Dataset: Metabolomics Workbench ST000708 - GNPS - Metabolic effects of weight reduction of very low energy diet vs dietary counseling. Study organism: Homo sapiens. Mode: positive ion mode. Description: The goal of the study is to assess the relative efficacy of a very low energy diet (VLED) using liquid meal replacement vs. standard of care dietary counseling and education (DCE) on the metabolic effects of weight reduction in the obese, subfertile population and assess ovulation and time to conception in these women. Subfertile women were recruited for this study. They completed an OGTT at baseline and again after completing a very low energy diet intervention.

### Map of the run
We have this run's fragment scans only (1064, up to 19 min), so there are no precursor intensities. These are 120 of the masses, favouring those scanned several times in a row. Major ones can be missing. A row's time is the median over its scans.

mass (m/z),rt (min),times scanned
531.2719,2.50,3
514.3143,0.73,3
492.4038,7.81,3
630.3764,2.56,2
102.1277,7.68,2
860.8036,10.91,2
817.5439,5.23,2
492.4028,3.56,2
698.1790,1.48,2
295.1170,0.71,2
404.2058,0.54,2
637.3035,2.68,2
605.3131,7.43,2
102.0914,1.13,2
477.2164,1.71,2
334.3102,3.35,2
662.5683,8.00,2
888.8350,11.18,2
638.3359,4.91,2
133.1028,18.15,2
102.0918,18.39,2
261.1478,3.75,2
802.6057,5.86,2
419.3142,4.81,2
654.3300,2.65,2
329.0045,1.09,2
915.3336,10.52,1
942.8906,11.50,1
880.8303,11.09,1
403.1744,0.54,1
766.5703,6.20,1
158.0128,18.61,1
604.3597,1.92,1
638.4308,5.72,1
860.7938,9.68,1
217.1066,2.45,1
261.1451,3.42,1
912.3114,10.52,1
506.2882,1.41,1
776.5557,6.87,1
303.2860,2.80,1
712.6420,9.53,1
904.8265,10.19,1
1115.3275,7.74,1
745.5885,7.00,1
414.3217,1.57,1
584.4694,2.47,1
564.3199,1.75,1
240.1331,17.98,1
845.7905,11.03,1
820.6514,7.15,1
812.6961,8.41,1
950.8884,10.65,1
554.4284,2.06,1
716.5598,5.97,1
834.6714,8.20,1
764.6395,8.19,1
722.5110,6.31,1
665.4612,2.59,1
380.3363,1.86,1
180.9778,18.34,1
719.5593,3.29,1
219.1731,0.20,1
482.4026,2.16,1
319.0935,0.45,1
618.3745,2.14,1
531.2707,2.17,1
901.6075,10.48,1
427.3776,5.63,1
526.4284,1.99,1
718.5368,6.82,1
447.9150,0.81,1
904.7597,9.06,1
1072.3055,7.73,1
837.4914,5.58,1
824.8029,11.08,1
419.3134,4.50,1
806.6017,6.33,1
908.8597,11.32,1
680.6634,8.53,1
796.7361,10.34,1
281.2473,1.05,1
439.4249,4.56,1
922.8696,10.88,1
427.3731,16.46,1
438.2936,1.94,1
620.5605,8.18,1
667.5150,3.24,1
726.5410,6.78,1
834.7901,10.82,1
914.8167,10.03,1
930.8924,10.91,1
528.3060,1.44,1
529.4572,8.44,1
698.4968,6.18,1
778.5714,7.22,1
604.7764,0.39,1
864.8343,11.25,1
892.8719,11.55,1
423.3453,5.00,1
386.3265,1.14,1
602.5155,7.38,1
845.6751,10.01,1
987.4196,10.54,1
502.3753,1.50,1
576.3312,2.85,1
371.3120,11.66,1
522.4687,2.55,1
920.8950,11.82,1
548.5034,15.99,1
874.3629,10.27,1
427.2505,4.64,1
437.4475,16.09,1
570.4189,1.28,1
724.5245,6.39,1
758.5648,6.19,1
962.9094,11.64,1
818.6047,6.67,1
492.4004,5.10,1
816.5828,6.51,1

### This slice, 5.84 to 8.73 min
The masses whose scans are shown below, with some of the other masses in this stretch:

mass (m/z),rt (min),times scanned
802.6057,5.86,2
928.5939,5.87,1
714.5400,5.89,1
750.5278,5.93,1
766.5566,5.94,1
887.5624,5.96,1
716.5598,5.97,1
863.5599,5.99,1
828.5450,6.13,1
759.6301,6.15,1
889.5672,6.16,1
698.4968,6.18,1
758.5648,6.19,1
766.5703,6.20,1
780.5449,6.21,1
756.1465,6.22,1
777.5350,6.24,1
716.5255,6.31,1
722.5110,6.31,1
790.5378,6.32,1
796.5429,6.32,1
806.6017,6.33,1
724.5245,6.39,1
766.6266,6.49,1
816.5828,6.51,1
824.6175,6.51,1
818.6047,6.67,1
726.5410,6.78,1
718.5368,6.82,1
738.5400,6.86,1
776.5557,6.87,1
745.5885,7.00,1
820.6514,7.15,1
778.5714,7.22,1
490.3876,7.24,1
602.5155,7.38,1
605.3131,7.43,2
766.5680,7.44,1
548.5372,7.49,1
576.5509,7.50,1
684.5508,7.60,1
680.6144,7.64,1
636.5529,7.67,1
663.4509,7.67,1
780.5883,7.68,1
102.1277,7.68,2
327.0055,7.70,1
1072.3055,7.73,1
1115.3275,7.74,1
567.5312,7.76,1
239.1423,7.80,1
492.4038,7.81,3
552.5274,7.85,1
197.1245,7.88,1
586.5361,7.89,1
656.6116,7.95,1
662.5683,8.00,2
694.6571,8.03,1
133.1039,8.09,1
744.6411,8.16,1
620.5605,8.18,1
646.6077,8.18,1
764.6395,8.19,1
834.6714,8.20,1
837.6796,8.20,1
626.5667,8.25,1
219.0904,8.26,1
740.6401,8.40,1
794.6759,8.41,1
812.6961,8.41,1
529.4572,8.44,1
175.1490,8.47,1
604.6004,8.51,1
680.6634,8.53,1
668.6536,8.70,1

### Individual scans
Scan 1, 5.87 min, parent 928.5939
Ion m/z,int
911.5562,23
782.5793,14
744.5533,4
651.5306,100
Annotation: Tentatively the lipid PI 40:6 (C49H83O13P, [M+NH4]+). Estimated probability 0.57.

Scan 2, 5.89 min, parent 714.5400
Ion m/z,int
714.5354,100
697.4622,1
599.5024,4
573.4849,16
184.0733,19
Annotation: Level 3: PC O-32:3 | C40H76NO7P | [M+H]+.
Annotated peaks:
184.0733 = C5H15NO4P+
573.4849 = C37H65O4+
599.5024 = C39H67O4+
714.5354 = precursor

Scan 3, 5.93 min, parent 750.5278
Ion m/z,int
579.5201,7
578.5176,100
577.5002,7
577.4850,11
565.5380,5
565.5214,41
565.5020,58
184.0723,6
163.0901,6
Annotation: Fragments are those of a phosphatidylserine. Mass fits PS 33:0, C39H76NO10P, as [M+H]+.
Annotated peaks:
565.5214 = C36H69O4+
577.4850 = C36H65O5+
577.5002 = C33H69O7+

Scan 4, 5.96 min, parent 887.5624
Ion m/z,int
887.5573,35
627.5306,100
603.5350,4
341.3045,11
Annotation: Tentatively the lipid PI 38:4 (C47H83O13P, [M+H]+). Estimated probability 0.64.
Annotated peaks:
341.3045 = C21H41O3+
603.5350 = C39H71O4+
627.5306 = C41H71O4+
887.5573 = precursor

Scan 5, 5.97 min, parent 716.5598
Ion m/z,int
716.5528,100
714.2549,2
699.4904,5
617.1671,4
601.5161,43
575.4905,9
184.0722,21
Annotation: Candidate ion formulas, none certain: C40H79NO7P+ 0.64. If right, neutral C40H78NO7P, [M+H]+. Assuming C40H79NO7P+: peaks explained: 601.5161 C39H69O4+, 184.0722 C5H15NO4P+.

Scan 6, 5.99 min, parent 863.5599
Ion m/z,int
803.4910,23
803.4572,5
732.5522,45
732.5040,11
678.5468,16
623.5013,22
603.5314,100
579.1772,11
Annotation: C45H84O13P+; most likely C45H83O13P as [M+H]+. No structure assigned. A better scan would help confirm this. Estimated probability 0.74.
Annotated peaks:
603.5314 = C39H71O4+
623.5013 = C34H72O7P+
678.5468 = C41H74O7+•
732.5522 = C44H76O8+•

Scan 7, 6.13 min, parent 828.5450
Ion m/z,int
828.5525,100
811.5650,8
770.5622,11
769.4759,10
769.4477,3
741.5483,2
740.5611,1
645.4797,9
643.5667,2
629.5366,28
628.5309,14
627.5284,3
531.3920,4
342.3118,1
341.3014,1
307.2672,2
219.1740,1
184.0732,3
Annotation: C46H80NNaO8P+; most likely C46H80NO8P as [M+Na]+. No structure assigned. Estimated probability 0.87. Likely class: Glycerophospholipids.
Annotated peaks:
219.1740 = C15H23O+
342.3118 = C22H41NNa+
740.5611 = C42H79NO7P+ loss of C4HNaO
769.4759 = C43H71NaO8P+ loss of C3H9N
828.5525 = precursor

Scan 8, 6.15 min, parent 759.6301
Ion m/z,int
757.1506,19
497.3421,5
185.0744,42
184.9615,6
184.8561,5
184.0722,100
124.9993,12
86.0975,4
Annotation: Likely the lipid SM 38:1;O2 (C43H87N2O6P, [M+H]+). A better scan would help confirm this. Estimated probability 0.72.
Annotated peaks:
124.9993 = C2H6O4P+
184.0722 = C5H15NO4P+

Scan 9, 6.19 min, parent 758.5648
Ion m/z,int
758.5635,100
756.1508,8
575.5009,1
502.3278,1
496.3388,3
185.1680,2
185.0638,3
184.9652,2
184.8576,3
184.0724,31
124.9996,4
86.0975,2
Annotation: PC 34:2, C42H80NO8P, [M+H]+; phosphatidylcholine by its class-specific fragments. Sum composition; the individual chains are not resolved.
Annotated peaks:
86.0975 = C5H12N+
124.9996 = C2H6O4P+
184.0724 = C5H15NO4P+
496.3388 = C24H51NO7P+
502.3278 = C26H49NO6P+
575.5009 = C37H67O4+
758.5635 = precursor

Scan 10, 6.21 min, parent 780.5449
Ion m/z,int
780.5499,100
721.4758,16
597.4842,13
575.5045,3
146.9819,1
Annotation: Elutes with scan 9, and the two masses fit one molecule, C42H80NO8P, as [M+H]+ there and [M+Na]+ here. That would make the ion C42H80NNaO8P+.
Annotated peaks:
146.9819 = C2H5NaO4P+
575.5045 = C37H67O4+
721.4758 = C39H71NaO8P+ loss of C3H9N
780.5499 = precursor

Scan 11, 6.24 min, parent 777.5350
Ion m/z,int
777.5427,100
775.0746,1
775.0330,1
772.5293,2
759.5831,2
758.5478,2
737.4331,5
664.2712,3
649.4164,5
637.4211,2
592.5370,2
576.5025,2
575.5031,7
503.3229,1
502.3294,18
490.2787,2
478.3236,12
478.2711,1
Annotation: Tentative composition C40H78N2O10P+. A better scan would help confirm this. Estimated probability 0.71.
Annotated peaks:
490.2787 = C20H45NO10P+
502.3294 = C26H49NO6P+
637.4211 = C31H62N2O9P+
649.4164 = C32H62N2O9P+
777.5427 = precursor

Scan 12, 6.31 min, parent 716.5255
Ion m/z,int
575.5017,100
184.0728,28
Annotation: Tentative composition C39H75NO8P+. A better scan would help confirm this. Estimated probability 0.79.
Annotated peaks:
184.0728 = C5H15NO4P+
575.5017 = C37H67O4+

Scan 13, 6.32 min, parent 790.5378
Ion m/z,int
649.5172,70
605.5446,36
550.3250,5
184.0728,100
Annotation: Tentative composition C45H77NO8P+. Estimated probability 0.89. Likely class: Glycerophospholipids.
Annotated peaks:
184.0728 = C5H15NO4P+
550.3250 = C30H49NO6P+
649.5172 = C43H69O4+

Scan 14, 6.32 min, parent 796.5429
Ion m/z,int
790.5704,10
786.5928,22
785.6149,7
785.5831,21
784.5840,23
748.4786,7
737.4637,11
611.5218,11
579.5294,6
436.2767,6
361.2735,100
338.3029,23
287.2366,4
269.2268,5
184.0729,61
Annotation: Tentatively the lipid PS O-38:5 (C44H78NO9P, [M+H]+). Estimated probability 0.63.
Annotated peaks:
184.0729 = C5H15NO4P+
269.2268 = C20H29+
287.2366 = C20H31O+
338.3029 = C21H40NO2+
361.2735 = C23H37O3+
611.5218 = C37H71O6+

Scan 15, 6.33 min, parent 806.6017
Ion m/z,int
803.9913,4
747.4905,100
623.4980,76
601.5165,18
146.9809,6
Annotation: Tentative composition C45H86NNaO7P+. Another ion of the same compound would help confirm this.

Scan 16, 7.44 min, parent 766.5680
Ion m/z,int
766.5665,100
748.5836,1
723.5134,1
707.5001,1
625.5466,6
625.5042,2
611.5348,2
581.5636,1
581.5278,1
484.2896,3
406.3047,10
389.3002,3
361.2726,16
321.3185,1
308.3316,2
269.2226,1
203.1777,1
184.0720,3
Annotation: Neutral losses: C2H8NO4P to 625.5466. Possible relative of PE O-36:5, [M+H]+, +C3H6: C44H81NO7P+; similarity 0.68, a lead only.

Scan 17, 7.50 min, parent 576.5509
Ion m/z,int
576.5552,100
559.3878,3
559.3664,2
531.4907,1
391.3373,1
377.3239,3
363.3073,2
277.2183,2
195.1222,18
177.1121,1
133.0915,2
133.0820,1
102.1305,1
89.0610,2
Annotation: Tentative composition C34H74NO5+. A better scan would help confirm this. Estimated probability 0.72.
Chance of each structure for C34H70O5 [M+NH4]+:
CCCCCCCCCCCCCCCCCCCCCCCCCCOCCOCCOCCOCCO (in silico) (0.10)
CCCCCCCCCCCCCOCCOCCOCCOCCOCCCCCCCCCCCCC (0.04)
none of these (0.86)
Annotated peaks:
195.1222 = C8H19O5+
377.3239 = C21H45O5+
576.5552 = precursor

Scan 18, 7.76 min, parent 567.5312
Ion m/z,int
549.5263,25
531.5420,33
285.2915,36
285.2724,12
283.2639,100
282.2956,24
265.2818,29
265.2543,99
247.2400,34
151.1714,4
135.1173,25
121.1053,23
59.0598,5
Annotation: Tentative composition C36H71O4+.

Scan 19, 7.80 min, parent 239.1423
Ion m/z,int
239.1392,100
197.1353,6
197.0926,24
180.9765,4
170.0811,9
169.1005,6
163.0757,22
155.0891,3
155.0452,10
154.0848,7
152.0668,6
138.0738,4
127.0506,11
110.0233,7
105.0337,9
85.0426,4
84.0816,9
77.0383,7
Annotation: Fragments with one fitting formula: 169.1005 C13H13+, 77.0383 C6H5+.

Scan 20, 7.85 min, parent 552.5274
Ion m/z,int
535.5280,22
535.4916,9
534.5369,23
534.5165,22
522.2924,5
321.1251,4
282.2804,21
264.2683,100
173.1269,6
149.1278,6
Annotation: Neutral losses: H2O to 534.5165. Fragments with one fitting formula: 149.1278 C6H17N2O2+.

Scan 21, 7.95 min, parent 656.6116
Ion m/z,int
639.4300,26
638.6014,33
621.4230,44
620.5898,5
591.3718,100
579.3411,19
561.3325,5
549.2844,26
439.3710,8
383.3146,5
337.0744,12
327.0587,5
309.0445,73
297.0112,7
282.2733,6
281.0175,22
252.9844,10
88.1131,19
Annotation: Tentative composition C40H82NO5+.

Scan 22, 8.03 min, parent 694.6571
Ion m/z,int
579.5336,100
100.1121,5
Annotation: Fragments with one fitting formula: 100.1121 C6H14N+. Candidate ion formulas, none certain: C46H84N3O+ 0.08.

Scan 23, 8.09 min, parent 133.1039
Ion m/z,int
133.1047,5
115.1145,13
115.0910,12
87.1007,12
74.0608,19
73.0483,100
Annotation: Tentative composition C7H17S+. Some main peaks are unassigned, so the spectrum may be mixed.

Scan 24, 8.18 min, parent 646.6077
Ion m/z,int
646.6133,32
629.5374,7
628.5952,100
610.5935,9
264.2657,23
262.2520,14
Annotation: Neutral losses: H2O to 628.5952. Candidate ion formulas, none certain: C40H81NNaO3+ 0.17.

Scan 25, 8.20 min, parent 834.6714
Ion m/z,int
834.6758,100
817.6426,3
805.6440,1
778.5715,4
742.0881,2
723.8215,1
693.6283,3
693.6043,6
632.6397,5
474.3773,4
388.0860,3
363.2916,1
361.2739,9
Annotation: Tentative composition C48H93NNaO8+. Another ion of the same compound would help confirm this. Estimated probability 0.52.
Annotated peaks:
361.2739 = C23H37O3+
474.3773 = C26H52NO6+
834.6758 = precursor

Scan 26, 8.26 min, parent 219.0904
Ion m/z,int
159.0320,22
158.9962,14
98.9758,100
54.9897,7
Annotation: Likely metal adduct ion. Estimated probability 0.71.

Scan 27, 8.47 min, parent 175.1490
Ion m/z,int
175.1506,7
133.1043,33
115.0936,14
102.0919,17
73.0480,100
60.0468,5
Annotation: Tentative composition C13H19+. May be an in-source fragment. Some main peaks are unassigned, so the spectrum may be mixed.

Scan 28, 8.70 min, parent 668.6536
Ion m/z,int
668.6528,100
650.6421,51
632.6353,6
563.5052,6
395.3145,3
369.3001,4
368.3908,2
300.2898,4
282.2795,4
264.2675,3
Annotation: Tentatively the lipid Cer 42:0;O3 (C42H85NO4, [M+H]+). Estimated probability 0.64.
Annotated peaks:
264.2675 = C18H34N+
282.2795 = C18H36NO+
300.2898 = C18H38NO2+
368.3908 = C24H50NO+
632.6353 = C42H82NO2+ loss of 2 H2O
650.6421 = C42H84NO3+ loss of H2O
668.6528 = precursor

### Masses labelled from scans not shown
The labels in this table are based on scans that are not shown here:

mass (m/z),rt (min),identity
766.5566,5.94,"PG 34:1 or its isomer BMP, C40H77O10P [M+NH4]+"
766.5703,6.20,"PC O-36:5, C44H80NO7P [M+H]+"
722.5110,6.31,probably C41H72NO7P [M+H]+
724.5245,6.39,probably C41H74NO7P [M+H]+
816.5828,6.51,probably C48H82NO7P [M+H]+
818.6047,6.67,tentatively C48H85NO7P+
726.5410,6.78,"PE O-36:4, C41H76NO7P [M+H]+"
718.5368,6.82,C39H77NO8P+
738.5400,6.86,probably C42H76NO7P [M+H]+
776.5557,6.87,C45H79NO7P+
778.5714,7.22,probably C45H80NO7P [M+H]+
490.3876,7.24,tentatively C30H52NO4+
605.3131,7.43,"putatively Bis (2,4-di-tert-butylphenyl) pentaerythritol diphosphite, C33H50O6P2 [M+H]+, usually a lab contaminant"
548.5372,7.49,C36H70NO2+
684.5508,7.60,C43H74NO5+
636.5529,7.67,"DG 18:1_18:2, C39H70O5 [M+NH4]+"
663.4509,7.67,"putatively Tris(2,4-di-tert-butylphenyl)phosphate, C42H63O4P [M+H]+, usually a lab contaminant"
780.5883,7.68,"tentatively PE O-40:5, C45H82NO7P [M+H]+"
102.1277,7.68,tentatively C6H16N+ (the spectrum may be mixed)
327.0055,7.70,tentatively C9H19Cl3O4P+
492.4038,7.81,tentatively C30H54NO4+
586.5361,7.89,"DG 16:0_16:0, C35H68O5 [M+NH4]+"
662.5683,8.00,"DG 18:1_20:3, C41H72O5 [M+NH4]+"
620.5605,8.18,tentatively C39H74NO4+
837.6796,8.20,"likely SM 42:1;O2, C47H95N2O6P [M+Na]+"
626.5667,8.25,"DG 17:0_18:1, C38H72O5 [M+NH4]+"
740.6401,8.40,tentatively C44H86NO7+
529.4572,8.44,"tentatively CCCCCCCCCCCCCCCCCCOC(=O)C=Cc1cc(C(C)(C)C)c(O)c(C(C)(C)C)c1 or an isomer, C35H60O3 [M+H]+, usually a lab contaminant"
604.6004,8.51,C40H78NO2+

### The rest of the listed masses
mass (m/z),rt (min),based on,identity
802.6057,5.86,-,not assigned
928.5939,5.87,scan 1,"tentatively PI 40:6, C49H83O13P [M+NH4]+"
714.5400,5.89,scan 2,"PC O-32:3, C40H76NO7P [M+H]+"
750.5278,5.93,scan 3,"PS 33:0, C39H76NO10P [M+H]+"
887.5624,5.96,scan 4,"tentatively PI 38:4, C47H83O13P [M+H]+"
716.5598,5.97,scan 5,not assigned
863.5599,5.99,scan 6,probably C45H83O13P [M+H]+
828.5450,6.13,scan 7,probably C46H80NO8P [M+Na]+
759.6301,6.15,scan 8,"likely SM 38:1;O2, C43H87N2O6P [M+H]+"
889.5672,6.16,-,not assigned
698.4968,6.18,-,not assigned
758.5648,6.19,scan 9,"PC 34:2, C42H80NO8P [M+H]+"
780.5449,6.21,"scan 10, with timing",probably [M+Na]+ of the molecule that gives 758.5648 (PC 34:2)
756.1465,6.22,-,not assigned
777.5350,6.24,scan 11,tentatively C40H78N2O10P+
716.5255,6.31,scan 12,tentatively C39H75NO8P+
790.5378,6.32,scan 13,tentatively C45H77NO8P+
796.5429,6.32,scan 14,"tentatively PS O-38:5, C44H78NO9P [M+H]+"
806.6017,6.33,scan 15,tentatively C45H86NNaO7P+
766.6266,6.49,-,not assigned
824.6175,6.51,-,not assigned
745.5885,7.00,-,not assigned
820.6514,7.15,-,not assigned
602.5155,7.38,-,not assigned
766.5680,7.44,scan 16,not assigned
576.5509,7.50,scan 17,tentatively C34H74NO5+
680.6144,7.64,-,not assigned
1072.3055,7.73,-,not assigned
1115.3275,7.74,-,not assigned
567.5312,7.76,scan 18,tentatively C36H71O4+
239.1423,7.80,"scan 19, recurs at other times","not assigned (perhaps background, or a peak's tail)"
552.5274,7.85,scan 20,not assigned
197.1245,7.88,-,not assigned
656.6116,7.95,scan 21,tentatively C40H82NO5+
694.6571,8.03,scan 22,not assigned
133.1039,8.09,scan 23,tentatively C7H17S+ (the spectrum may be mixed)
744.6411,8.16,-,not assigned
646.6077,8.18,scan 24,not assigned
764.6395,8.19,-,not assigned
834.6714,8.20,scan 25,tentatively C48H93NNaO8+
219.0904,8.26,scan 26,probably a metal adduct ion
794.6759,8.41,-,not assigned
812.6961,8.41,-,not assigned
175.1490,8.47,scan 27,tentatively C13H19+ (the spectrum may be mixed)
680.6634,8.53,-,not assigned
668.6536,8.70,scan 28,"tentatively Cer 42:0;O3, C42H85NO4 [M+H]+"

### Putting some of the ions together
- At 6.19 min, 2 masses probably come from one molecule, PC 34:2 (C42H80NO8P): 758.5648 [M+H]+ and 780.5449 [M+Na]+.